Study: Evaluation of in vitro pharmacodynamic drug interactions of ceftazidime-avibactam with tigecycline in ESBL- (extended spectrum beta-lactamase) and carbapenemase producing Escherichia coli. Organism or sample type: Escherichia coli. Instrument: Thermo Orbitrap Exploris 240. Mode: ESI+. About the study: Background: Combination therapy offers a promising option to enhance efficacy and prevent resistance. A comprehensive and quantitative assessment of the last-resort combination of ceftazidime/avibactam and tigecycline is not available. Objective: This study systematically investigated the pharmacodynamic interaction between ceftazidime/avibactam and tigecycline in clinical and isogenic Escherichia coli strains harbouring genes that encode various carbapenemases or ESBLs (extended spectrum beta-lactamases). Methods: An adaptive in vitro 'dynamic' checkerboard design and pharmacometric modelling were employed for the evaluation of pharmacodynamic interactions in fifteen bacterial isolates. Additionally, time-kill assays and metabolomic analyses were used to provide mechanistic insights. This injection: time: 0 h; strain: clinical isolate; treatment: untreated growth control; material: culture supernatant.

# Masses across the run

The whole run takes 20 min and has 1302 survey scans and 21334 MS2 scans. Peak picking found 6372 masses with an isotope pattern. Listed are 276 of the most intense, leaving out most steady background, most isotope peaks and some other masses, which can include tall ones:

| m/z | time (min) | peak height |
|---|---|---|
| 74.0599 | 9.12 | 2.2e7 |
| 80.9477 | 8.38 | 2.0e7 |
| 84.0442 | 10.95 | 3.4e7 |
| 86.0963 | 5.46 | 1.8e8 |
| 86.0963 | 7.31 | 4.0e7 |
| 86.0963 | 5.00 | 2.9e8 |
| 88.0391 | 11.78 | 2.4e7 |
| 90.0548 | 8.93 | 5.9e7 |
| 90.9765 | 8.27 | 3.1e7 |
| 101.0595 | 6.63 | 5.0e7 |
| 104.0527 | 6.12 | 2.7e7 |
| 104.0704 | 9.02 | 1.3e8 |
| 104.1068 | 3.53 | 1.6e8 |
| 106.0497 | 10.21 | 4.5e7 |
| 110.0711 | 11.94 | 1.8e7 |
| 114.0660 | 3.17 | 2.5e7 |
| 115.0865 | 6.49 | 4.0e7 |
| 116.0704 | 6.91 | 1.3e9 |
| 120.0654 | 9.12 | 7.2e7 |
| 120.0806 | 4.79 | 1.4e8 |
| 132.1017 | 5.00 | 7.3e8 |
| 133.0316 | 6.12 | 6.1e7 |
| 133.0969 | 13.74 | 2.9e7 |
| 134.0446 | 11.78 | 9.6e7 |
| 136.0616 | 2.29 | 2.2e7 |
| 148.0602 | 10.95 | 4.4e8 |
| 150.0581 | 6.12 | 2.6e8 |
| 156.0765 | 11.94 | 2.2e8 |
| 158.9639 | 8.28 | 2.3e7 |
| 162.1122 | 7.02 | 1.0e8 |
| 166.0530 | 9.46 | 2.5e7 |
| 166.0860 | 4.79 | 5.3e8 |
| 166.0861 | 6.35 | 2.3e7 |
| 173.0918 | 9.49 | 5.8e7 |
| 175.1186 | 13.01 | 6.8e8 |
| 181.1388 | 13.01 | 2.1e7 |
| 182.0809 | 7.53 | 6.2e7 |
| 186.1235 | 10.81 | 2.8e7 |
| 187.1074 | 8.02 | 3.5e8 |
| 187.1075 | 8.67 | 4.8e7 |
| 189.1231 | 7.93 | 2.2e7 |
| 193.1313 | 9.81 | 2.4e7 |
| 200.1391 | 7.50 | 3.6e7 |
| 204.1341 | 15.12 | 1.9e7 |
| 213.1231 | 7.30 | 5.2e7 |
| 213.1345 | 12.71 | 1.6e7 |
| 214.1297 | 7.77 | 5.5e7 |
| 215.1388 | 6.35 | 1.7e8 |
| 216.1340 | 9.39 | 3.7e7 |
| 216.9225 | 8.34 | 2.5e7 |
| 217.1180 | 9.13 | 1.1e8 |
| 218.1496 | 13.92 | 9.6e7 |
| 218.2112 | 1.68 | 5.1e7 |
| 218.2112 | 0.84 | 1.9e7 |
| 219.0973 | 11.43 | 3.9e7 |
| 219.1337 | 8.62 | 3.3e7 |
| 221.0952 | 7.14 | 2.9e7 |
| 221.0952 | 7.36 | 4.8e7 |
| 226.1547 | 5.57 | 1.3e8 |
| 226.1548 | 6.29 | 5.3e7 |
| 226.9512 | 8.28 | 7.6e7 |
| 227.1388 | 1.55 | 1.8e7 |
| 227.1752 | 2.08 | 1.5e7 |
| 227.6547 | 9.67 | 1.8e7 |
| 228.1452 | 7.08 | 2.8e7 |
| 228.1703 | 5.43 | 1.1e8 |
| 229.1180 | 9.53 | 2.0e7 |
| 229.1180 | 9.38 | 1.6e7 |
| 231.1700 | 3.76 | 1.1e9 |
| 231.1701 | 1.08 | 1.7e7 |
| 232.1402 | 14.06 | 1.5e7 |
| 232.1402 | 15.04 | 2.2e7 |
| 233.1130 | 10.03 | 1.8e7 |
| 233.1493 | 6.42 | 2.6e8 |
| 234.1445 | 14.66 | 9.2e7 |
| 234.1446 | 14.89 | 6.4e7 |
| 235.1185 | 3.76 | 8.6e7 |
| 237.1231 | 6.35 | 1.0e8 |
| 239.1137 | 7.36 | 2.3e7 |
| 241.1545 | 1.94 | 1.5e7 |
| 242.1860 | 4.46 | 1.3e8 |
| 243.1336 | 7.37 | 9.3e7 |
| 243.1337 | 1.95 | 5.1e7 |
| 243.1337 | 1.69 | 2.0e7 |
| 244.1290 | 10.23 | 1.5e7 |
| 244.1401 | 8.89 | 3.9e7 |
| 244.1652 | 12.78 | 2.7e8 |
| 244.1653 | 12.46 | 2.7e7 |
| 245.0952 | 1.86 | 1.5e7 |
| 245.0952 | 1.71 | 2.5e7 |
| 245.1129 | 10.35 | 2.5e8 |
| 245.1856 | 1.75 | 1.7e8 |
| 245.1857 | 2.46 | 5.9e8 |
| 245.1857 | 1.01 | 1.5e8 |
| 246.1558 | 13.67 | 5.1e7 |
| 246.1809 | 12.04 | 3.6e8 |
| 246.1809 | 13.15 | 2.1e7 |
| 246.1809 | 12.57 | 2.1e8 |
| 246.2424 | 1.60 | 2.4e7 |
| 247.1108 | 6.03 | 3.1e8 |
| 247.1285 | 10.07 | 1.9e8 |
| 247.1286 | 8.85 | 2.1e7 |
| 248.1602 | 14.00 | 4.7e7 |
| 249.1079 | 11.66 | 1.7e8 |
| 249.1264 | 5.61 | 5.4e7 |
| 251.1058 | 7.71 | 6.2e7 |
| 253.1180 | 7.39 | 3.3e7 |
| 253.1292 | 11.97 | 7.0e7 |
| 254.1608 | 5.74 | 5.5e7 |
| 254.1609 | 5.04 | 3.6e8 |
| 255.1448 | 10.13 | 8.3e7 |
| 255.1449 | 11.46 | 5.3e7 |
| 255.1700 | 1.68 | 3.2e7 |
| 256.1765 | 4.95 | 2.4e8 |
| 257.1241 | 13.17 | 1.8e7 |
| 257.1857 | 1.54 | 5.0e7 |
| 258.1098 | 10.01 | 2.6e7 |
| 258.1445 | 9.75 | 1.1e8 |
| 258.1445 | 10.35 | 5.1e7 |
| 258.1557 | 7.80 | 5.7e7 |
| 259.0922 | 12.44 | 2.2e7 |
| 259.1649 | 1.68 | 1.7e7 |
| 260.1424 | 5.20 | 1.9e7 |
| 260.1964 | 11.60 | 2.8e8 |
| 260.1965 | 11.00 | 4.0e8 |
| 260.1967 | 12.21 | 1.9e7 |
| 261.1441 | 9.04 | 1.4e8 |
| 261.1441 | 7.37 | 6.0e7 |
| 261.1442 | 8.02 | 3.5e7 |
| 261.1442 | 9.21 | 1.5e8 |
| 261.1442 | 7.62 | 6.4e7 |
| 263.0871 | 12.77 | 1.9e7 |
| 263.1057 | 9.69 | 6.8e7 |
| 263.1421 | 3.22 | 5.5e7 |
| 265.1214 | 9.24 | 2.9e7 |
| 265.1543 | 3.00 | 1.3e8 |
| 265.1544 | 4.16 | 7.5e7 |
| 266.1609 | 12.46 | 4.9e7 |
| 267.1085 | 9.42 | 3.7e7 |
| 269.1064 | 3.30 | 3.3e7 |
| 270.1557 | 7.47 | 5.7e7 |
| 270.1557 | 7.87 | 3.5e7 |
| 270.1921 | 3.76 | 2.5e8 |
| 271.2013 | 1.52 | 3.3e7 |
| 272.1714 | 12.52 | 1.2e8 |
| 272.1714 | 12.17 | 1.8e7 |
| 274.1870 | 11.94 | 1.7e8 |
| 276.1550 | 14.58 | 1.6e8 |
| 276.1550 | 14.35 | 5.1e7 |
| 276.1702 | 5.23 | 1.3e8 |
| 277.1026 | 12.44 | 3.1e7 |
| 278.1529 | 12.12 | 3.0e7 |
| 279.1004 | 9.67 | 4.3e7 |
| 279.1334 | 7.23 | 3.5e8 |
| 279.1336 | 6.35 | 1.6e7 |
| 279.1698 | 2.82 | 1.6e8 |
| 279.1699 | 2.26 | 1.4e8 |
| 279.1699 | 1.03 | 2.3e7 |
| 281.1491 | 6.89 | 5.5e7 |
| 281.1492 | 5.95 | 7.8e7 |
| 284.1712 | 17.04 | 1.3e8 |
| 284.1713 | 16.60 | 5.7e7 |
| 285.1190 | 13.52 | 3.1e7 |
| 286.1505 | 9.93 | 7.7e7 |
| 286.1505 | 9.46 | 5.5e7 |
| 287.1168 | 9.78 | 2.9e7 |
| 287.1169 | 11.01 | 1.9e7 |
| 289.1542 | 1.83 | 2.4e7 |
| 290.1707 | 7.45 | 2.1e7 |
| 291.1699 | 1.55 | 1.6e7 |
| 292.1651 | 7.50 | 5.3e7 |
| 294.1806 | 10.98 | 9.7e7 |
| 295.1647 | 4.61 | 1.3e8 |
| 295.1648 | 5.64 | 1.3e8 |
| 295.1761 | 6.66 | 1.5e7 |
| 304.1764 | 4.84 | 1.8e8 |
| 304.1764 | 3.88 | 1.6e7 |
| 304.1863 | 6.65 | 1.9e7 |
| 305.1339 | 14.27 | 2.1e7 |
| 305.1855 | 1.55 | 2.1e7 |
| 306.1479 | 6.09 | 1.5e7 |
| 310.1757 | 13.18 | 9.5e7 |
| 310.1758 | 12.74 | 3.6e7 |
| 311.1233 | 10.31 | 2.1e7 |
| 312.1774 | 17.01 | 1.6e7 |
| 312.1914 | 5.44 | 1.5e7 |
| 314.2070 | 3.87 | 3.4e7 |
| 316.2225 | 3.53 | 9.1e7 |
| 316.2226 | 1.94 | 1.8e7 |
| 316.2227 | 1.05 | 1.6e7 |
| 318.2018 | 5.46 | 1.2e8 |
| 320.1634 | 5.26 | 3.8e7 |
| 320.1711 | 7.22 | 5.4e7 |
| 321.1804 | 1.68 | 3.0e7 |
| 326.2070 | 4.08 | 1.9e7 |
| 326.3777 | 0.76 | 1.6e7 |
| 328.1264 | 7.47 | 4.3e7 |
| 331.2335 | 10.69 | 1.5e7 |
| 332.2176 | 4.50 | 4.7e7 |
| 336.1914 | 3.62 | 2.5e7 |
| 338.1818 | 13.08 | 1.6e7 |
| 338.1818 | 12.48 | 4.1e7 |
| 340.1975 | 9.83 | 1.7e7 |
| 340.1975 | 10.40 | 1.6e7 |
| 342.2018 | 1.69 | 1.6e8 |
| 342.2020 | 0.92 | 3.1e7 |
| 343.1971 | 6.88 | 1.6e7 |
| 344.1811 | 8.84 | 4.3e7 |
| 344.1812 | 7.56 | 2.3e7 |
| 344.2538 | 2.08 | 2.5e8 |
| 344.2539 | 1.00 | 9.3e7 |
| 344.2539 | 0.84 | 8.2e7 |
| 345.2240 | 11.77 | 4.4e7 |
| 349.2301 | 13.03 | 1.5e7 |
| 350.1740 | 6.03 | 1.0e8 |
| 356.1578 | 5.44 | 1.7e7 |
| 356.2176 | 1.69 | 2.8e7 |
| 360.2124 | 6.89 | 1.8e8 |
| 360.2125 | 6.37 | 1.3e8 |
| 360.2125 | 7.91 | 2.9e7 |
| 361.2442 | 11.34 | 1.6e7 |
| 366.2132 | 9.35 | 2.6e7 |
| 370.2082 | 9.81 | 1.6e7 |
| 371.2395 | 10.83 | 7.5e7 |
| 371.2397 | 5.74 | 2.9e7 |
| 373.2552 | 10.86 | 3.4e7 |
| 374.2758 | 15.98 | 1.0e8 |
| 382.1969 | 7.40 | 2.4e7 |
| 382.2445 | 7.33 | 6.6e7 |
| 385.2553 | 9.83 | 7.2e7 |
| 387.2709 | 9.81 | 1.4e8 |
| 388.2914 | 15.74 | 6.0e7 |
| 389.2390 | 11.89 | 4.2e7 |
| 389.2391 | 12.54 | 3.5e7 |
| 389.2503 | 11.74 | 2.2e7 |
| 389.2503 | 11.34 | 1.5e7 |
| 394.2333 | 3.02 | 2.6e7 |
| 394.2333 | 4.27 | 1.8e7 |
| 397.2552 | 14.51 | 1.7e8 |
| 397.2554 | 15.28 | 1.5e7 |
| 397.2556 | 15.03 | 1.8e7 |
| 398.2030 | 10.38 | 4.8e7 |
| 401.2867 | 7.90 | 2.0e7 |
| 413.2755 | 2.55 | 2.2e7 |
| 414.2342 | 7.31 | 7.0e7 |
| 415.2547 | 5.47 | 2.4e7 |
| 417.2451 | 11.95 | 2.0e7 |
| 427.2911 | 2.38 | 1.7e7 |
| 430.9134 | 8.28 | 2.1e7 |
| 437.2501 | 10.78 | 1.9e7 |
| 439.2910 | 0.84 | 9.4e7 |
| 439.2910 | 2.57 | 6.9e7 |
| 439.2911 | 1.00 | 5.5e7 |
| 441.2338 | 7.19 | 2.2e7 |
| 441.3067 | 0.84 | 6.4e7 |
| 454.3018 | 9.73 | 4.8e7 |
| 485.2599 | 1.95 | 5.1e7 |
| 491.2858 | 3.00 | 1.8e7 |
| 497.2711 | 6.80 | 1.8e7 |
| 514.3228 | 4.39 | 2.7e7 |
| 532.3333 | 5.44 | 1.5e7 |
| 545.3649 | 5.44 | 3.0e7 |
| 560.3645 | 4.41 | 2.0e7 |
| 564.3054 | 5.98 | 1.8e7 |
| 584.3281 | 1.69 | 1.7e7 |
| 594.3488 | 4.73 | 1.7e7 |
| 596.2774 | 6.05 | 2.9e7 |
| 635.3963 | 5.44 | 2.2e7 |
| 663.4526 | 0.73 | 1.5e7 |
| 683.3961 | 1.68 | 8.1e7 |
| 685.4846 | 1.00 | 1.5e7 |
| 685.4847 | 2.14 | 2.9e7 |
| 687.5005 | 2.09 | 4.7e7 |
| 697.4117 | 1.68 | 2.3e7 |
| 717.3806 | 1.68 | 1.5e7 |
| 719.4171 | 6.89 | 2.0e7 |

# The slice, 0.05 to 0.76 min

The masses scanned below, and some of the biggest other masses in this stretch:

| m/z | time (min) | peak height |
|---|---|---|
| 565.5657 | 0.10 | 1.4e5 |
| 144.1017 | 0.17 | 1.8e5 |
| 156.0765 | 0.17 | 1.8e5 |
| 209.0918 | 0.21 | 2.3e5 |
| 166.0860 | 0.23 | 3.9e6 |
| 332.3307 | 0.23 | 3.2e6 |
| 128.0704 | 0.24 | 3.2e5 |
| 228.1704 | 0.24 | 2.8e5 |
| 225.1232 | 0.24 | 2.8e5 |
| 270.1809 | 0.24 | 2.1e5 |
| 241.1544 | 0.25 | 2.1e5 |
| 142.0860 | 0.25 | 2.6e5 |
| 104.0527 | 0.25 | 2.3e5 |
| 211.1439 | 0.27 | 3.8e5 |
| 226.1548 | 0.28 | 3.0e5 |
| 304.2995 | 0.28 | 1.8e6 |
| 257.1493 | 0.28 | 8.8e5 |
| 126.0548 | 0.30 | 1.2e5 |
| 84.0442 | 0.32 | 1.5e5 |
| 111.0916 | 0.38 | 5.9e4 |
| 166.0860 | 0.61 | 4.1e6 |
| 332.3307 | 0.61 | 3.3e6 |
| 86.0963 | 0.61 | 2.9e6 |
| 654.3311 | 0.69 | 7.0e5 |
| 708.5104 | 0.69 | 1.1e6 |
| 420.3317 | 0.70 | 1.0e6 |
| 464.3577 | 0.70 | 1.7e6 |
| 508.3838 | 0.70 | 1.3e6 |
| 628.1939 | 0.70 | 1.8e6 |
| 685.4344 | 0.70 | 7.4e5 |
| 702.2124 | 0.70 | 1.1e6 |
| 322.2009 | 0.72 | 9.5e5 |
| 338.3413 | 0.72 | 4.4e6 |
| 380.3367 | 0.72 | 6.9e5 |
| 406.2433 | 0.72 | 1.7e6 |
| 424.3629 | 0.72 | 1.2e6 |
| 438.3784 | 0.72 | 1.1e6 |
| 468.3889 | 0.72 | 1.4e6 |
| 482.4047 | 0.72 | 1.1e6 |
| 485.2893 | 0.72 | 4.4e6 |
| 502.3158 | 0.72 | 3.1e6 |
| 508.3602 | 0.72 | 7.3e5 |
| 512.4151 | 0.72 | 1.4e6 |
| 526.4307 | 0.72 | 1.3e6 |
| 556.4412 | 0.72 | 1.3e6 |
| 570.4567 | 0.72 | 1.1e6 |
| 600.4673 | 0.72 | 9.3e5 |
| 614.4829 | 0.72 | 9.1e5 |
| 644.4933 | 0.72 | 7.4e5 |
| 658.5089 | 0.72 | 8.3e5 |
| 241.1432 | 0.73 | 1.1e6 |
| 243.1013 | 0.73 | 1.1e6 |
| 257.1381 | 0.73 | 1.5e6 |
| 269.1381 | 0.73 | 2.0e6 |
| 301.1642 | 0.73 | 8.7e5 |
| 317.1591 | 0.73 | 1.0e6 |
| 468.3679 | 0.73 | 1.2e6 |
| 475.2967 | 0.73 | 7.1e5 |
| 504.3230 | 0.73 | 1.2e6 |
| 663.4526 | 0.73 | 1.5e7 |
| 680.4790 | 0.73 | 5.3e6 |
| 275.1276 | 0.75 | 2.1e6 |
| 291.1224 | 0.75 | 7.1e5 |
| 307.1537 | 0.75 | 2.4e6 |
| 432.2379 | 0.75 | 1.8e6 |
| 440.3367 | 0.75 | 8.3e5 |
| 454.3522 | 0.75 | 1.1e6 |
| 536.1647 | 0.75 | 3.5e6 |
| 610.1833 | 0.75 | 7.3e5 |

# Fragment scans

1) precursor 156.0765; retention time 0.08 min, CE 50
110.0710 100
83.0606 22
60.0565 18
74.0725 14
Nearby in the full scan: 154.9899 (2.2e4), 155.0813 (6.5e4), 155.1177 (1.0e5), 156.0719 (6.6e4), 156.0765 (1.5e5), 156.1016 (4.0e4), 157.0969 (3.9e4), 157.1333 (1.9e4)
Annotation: C6H10N3O2+; most likely C6H9N3O2 as [M+H]+. No structure assigned. (p = 0.99).
Peak assignments: 110.0710 = C5H8N3+; 83.0606 = C4H7N2+
Ranked candidates for C6H9N3O2 [M+H]+: histidine, NC(Cc1c[nH]cn1)C(=O)O: 0.45; something else: 0.55

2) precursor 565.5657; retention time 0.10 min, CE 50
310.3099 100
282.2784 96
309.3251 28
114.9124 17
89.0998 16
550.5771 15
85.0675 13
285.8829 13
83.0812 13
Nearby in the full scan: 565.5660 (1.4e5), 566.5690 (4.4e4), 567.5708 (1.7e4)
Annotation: C36H73N2O2+; most likely C36H72N2O2 as [M+H]+. No structure assigned. (p = 0.96).
Peak assignments: 310.3099 = C20H40NO+; 282.2784 = C18H36NO+

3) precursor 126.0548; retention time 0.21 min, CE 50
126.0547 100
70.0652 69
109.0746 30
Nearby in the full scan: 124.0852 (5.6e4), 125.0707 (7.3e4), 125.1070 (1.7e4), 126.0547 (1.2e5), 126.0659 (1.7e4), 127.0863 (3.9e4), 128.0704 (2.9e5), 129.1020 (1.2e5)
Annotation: Composition C6H8NO2+; not identified further. (p = 0.99).
Peak assignments: 126.0547 = C6H8NO2+ precursor; 70.0652 = C4H8N+

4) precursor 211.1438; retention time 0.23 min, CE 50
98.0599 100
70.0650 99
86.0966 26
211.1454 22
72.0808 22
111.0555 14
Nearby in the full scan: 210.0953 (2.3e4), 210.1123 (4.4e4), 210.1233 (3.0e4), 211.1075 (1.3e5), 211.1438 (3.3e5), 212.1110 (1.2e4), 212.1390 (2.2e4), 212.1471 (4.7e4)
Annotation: Composition C11H19N2O2+; not identified further. (p = 1.00). Likely class: Carboxylic acids and derivatives.
Peak assignments: 211.1454 = C11H19N2O2+ precursor; 111.0555 = C5H7N2O+; 98.0599 = C5H8NO+; 86.0966 = C5H12N+; 72.0808 = C4H10N+; 70.0650 = C4H8N+

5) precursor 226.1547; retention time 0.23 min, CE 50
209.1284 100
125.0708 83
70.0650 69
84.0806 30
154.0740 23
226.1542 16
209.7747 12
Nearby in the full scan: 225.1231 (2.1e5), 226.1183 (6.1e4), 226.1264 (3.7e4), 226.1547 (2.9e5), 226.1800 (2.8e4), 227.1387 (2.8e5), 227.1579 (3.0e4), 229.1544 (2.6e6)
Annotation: C11H20N3O2+; most likely C11H19N3O2 as [M+H]+. No structure assigned. (p = 0.82). Likely class: Carboxylic acids and derivatives.
Peak assignments: 226.1542 = C11H20N3O2+ precursor; 209.1284 = C11H17N2O2+; 154.0740 = C7H10N2O2+•; 125.0708 = C6H9N2O+; 84.0806 = C5H10N+; 70.0650 = C4H8N+

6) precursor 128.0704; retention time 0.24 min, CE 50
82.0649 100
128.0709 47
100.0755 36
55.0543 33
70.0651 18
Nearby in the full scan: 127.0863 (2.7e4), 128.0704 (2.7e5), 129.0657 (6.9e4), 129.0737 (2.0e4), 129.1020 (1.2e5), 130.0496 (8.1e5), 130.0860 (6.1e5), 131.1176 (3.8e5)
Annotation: Composition C6H10NO2+; not identified further. (p = 1.00).
Peak assignments: 128.0709 = C6H10NO2+ precursor; 100.0755 = C5H10NO+; 82.0649 = C5H8N+; 70.0651 = C4H8N+; 55.0543 = C4H7+
Ranked candidates: O=C(O)C1=NCCCC1 as [M+H]+: 0.31; Isoguvacine, O=C(O)C1=CCNCC1 as [M+H]+: 0.07; O=C(O)C1CCC(O)CN1 as [M+H-H2O]+: 0.04; 4-Methylene-proline, C=C1CNC(C(=O)O)C1 as [M+H]+: 0.04; something else: 0.54

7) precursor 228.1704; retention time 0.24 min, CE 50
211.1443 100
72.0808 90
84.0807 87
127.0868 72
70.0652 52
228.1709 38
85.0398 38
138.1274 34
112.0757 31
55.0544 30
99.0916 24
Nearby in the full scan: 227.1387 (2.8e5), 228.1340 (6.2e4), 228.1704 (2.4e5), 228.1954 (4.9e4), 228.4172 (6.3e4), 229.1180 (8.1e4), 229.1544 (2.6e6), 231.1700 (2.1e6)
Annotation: Composition C11H22N3O2+; not identified further. (p = 0.97).
Peak assignments: 228.1709 = C11H22N3O2+ precursor; 211.1443 = C11H19N2O2+; 138.1274 = C9H16N+; 127.0868 = C6H11N2O+; 112.0757 = C6H10NO+; 99.0916 = C5H11N2+; 85.0398 = C3H5N2O+; 84.0807 = C5H10N+; 72.0808 = C4H10N+; 70.0652 = C4H8N+; 55.0544 = C4H7+
Ranked candidates for C11H21N3O2 [M+H]+: 3-(4-aminobutyl)-6-propan-2-ylpiperazine-2,5-dione, CC(C)C1NC(=O)C(CCCCN)NC1=O (in silico): 0.10; something else: 0.90

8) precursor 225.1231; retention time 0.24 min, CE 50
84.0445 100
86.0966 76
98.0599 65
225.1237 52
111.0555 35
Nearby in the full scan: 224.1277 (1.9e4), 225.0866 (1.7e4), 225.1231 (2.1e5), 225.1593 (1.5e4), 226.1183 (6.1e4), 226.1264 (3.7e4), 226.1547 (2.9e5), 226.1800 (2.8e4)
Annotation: Composition C11H17N2O3+; not identified further. (p = 0.99).
Peak assignments: 225.1237 = C11H17N2O3+ precursor; 111.0555 = C5H7N2O+; 98.0599 = C5H8NO+; 86.0966 = C5H12N+; 84.0445 = C4H6NO+

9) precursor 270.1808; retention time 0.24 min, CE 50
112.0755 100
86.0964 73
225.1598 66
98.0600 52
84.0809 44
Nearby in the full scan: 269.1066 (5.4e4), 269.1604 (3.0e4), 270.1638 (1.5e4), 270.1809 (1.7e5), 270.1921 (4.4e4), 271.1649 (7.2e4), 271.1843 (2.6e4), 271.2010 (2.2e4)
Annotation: Ion formula probably C13H24N3O3+. (p = 0.61). Likely class: Carboxylic acids and derivatives.
Peak assignments: 225.1598 = C12H21N2O2+; 112.0755 = C6H10NO+; 98.0600 = C5H8NO+; 86.0964 = C5H12N+; 84.0809 = C5H10N+

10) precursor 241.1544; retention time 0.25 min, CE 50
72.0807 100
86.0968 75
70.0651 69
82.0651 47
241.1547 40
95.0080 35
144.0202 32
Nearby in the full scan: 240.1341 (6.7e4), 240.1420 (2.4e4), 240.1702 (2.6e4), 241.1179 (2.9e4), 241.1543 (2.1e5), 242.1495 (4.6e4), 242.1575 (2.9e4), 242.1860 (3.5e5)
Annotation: Composition C12H21N2O3+; not identified further. (p = 1.00). Likely class: Carboxylic acids and derivatives.
Peak assignments: 241.1547 = C12H21N2O3+ precursor; 86.0968 = C5H12N+; 82.0651 = C5H8N+; 72.0807 = C4H10N+; 70.0651 = C4H8N+

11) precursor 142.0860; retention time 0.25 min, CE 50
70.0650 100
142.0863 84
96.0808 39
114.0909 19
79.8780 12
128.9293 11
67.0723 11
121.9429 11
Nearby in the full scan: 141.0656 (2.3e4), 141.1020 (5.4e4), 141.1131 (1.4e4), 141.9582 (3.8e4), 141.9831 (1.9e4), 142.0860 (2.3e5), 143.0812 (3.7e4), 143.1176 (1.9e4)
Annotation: Composition C7H12NO2+; not identified further. (p = 1.00).
Peak assignments: 142.0863 = C7H12NO2+ precursor; 114.0909 = C6H12NO+; 96.0808 = C6H10N+; 70.0650 = C4H8N+

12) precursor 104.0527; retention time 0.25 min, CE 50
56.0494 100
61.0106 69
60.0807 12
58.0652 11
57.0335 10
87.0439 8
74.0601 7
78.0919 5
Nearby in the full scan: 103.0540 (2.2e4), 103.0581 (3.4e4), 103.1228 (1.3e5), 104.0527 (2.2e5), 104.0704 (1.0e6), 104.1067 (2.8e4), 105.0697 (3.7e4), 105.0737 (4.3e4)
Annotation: C4H10NS+; most likely C4H9NS as [M+H]+. No structure assigned. (p = 0.97).
Peak assignments: 61.0106 = C2H5S+; 60.0807 = C3H10N+; 58.0652 = C3H8N+; 56.0494 = C3H6N+
Ranked candidates for C4H9NS [M+H]+: CSCCC=N (in silico): 0.15; 1-(methylsulfanylmethyl)aziridine, CSCN1CC1: 0.08; N-(methylsulfanylmethyl)ethenamine, C=CNCSC: 0.07; something else: 0.70

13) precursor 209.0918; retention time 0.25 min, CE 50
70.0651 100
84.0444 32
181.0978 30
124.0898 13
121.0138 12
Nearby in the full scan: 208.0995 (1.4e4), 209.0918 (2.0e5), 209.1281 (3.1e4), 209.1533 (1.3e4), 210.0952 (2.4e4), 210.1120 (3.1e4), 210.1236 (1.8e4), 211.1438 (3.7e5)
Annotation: Composition C10H13N2O3+; not identified further. (p = 1.00).
Peak assignments: 181.0978 = C9H13N2O2+; 84.0444 = C4H6NO+; 70.0651 = C4H8N+
Ranked candidates for C10H14N2O4 [M+H-H2O]+: PyroGlu-Pro, O=C1CCC(C(=O)N2CCCC2C(=O)O)N1: 0.15; something else: 0.85

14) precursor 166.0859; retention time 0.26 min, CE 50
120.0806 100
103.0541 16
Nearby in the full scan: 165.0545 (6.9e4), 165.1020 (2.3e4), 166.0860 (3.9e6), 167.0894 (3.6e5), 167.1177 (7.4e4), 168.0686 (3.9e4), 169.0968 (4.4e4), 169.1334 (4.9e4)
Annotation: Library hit: Phenylalanine; C9H11NO2; [M+H]+; NC(Cc1ccccc1)C(=O)O. No standard was run, so an isomer is possible.
Peak assignments: 120.0806 = C8H10N+; 103.0541 = C8H7+

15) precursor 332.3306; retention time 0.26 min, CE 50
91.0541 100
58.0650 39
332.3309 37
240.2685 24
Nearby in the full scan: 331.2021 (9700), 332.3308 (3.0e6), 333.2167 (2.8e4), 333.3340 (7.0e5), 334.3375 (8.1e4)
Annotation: Composition C23H42N+; not identified further. (p = 1.00).
Peak assignments: 332.3309 = C23H42N+ precursor; 240.2685 = C16H34N+; 91.0541 = C7H7+; 58.0650 = C3H8N+

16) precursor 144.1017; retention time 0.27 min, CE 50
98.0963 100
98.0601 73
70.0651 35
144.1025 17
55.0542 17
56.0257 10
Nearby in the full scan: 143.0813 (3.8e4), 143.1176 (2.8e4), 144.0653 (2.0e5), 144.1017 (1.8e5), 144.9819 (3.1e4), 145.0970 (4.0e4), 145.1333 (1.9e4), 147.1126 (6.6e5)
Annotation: Composition C7H14NO2+; not identified further. (p = 1.00). Likely class: Carboxylic acids and derivatives.
Peak assignments: 144.1025 = C7H14NO2+ precursor; 98.0963 = C6H12N+; 98.0601 = C5H8NO+; 70.0651 = C4H8N+; 55.0542 = C4H7+

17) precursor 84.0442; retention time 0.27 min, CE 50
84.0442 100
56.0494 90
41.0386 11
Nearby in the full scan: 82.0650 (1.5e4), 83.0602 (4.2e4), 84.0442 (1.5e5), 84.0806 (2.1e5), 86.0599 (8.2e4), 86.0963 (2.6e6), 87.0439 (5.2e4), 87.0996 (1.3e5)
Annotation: Composition C4H6NO+; not identified further. (p = 1.00).
Peak assignments: 84.0442 = C4H6NO+ precursor; 56.0494 = C3H6N+; 41.0386 = C3H5+

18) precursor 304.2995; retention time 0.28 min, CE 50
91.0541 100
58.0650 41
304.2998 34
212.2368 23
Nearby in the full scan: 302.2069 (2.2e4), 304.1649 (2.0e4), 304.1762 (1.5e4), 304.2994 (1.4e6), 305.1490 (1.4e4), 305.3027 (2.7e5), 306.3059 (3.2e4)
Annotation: Benzododecinium, CCCCCCCCCCCC[N+](C)(C)Cc1ccccc1 or a close isomer (C21H38N, [M]+). (p = 0.97). Likely class: Benzene and substituted derivatives.
Peak assignments: 304.2998 = C21H38N+ precursor; 212.2368 = C14H30N+; 91.0541 = C7H7+; 58.0650 = C3H8N+

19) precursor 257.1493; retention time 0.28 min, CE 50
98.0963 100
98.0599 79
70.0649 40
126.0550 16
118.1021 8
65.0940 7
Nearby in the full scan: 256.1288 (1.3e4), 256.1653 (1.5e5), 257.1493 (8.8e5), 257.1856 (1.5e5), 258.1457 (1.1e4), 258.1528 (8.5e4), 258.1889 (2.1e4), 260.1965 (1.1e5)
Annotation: C12H21N2O4+; most likely C12H20N2O4 as [M+H]+. No structure assigned. (p = 0.75). Likely class: Carboxylic acids and derivatives.
Peak assignments: 126.0550 = C6H8NO2+; 98.0963 = C6H12N+; 98.0599 = C5H8NO+; 70.0649 = C4H8N+
Ranked candidates for C12H20N2O4 [M+H]+: CCC(C)C(NC(=O)CN1CCCC1=O)C(=O)O: 0.10; CC(C)CC(NC(=O)C1CCCN1C=O)C(=O)O (in silico): 0.06; CCC(C)C(NC(=O)C1CCCN1C=O)C(=O)O (in silico): 0.05; CC(C)CC(NC(=O)CN1CCCC1=O)C(=O)O: 0.03; something else: 0.76

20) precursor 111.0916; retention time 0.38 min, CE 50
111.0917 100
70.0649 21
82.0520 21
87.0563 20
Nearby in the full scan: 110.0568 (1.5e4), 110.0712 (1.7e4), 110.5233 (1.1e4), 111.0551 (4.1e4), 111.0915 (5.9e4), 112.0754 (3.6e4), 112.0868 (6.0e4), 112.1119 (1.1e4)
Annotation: Composition C6H11N2+; not identified further. (p = 0.99).
Peak assignments: 111.0917 = C6H11N2+ precursor; 70.0649 = C4H8N+

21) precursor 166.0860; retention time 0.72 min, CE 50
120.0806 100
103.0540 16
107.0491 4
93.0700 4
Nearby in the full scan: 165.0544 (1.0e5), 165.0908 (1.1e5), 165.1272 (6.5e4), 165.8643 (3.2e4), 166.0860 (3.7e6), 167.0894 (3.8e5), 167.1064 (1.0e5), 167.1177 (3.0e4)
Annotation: Neutral formula C9H11NO2 ([M+H]+); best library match Phenylalanine, SMILES NC(Cc1ccccc1)C(=O)O.
Peak assignments: 120.0806 = C8H10N+; 107.0491 = C7H7O+; 103.0540 = C8H7+; 93.0700 = C7H9+

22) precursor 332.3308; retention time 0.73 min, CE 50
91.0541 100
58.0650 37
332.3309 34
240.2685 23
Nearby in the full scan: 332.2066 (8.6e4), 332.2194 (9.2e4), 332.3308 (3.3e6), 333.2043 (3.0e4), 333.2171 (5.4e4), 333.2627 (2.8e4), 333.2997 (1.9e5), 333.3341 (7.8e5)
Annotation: Benzyl-dimethyl-tetradecylammonium, CCCCCCCCCCCCCC[N+](C)(C)Cc1ccccc1 or a close isomer (C23H42N, [M]+). (p = 0.97). Likely class: Benzene and substituted derivatives.
Peak assignments: 332.3309 = C23H42N+ precursor; 240.2685 = C16H34N+; 91.0541 = C7H7+; 58.0650 = C3H8N+

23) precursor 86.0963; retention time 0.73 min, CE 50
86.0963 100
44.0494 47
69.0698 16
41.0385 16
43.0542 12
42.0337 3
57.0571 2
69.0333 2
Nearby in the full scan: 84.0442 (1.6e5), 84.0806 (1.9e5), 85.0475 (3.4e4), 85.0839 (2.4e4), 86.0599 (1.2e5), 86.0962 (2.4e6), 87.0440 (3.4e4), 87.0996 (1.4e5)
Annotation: Composition C5H12N+; not identified further. Possibly formed in the source. (p = 1.00).
Peak assignments: 86.0963 = C5H12N+ precursor; 69.0698 = C5H9+; 44.0494 = C2H6N+; 43.0542 = C3H7+; 42.0337 = C2H4N+; 41.0385 = C3H5+

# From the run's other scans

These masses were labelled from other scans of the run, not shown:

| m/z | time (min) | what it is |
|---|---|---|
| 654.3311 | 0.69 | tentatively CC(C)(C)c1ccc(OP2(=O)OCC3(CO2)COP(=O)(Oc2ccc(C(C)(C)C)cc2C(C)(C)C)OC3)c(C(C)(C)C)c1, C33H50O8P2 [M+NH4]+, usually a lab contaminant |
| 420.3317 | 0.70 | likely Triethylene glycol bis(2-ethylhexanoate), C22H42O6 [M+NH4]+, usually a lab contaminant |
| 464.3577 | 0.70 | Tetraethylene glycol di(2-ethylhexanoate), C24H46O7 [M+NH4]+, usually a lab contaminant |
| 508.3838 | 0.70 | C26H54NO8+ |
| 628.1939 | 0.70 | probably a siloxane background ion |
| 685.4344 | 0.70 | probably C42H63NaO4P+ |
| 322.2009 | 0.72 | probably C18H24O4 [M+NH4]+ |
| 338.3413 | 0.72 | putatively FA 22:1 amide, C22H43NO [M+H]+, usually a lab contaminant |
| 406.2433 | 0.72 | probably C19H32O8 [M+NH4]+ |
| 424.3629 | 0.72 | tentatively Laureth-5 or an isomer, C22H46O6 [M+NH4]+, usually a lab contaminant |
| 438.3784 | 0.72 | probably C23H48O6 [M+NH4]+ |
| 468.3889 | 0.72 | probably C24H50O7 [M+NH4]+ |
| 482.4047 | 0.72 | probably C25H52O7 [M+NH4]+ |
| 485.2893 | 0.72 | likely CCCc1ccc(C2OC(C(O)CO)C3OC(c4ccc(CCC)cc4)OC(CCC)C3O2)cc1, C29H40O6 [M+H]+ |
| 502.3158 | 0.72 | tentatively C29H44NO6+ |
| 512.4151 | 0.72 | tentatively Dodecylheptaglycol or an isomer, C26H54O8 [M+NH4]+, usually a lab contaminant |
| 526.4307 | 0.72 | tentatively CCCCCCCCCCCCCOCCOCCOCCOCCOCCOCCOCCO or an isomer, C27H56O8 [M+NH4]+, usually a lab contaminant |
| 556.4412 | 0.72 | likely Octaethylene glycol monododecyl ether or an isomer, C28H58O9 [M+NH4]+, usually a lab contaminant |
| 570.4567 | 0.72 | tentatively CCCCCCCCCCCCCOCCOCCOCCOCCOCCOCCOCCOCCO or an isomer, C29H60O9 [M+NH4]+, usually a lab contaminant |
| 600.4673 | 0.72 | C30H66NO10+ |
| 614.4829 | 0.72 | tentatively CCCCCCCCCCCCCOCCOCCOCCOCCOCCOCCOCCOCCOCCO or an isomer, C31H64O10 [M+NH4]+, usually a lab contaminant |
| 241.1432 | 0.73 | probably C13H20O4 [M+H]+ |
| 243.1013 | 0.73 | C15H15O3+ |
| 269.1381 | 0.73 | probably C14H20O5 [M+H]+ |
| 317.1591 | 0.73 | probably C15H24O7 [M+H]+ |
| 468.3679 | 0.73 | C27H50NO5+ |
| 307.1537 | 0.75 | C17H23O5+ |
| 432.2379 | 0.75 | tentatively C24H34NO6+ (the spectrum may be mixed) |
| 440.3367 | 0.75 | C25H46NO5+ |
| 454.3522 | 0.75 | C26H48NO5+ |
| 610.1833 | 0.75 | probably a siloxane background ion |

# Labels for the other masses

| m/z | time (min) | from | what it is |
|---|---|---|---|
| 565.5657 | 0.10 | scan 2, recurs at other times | probably C36H72N2O2 [M+H]+ (perhaps background, or a peak's tail) |
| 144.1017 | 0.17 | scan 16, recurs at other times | C7H14NO2+ (perhaps background, or a peak's tail) |
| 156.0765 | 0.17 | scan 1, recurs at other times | probably C6H9N3O2 [M+H]+ (perhaps background, or a peak's tail) |
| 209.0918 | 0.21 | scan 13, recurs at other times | C10H13N2O3+ (perhaps background, or a peak's tail) |
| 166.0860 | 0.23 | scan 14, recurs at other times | putatively Phenylalanine, C9H11NO2 [M+H]+ (perhaps background, or a peak's tail) |
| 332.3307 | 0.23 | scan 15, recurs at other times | C23H42N+ (perhaps background, or a peak's tail) |
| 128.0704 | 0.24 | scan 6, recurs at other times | C6H10NO2+ (perhaps background, or a peak's tail) |
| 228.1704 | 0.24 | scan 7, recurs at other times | C11H22N3O2+ (perhaps background, or a peak's tail) |
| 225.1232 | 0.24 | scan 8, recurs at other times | C11H17N2O3+ (perhaps background, or a peak's tail) |
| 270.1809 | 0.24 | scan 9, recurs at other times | tentatively C13H24N3O3+ (perhaps background, or a peak's tail) |
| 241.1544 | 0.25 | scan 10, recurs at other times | C12H21N2O3+ (perhaps background, or a peak's tail) |
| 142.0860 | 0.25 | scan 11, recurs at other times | C7H12NO2+ (perhaps background, or a peak's tail) |
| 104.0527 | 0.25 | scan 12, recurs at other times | probably C4H9NS [M+H]+ (perhaps background, or a peak's tail) |
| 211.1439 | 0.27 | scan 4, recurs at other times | C11H19N2O2+ (perhaps background, or a peak's tail) |
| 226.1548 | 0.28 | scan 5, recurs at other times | probably C11H19N3O2 [M+H]+ (perhaps background, or a peak's tail) |
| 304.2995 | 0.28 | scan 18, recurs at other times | Benzododecinium or an isomer, C21H38N [M]+, usually a lab contaminant (perhaps background, or a peak's tail) |
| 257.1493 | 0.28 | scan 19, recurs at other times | probably C12H20N2O4 [M+H]+ (perhaps background, or a peak's tail) |
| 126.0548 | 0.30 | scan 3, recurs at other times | C6H8NO2+ (perhaps background, or a peak's tail) |
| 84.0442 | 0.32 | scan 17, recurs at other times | C4H6NO+ (perhaps background, or a peak's tail) |
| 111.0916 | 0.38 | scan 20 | C6H11N2+ |
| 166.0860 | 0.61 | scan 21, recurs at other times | putatively Phenylalanine, C9H11NO2 [M+H]+ (perhaps background, or a peak's tail) |
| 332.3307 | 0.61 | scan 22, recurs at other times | Benzyl-dimethyl-tetradecylammonium or an isomer, C23H42N [M]+, usually a lab contaminant (perhaps background, or a peak's tail) |
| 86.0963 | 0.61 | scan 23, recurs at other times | C5H12N+ (perhaps background, or a peak's tail) |
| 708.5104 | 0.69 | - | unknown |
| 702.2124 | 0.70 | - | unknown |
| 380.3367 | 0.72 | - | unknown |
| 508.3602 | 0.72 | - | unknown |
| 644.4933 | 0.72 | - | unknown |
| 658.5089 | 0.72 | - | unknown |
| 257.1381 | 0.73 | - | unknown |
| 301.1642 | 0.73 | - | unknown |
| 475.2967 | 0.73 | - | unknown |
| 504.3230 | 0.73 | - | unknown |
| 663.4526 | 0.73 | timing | probably [M+H]+ of the molecule that gives 685.4344 (C42H63O4P) |
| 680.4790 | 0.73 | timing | probably [M+NH4]+ of the molecule that gives 685.4344 (C42H63O4P) |
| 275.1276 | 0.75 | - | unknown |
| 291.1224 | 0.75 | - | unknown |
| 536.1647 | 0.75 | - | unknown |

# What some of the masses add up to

- At 0.70 min, 3 masses probably come from one molecule, C42H63O4P: 685.4344 [M+Na]+, 663.4526 [M+H]+ and 680.4790 [M+NH4]+.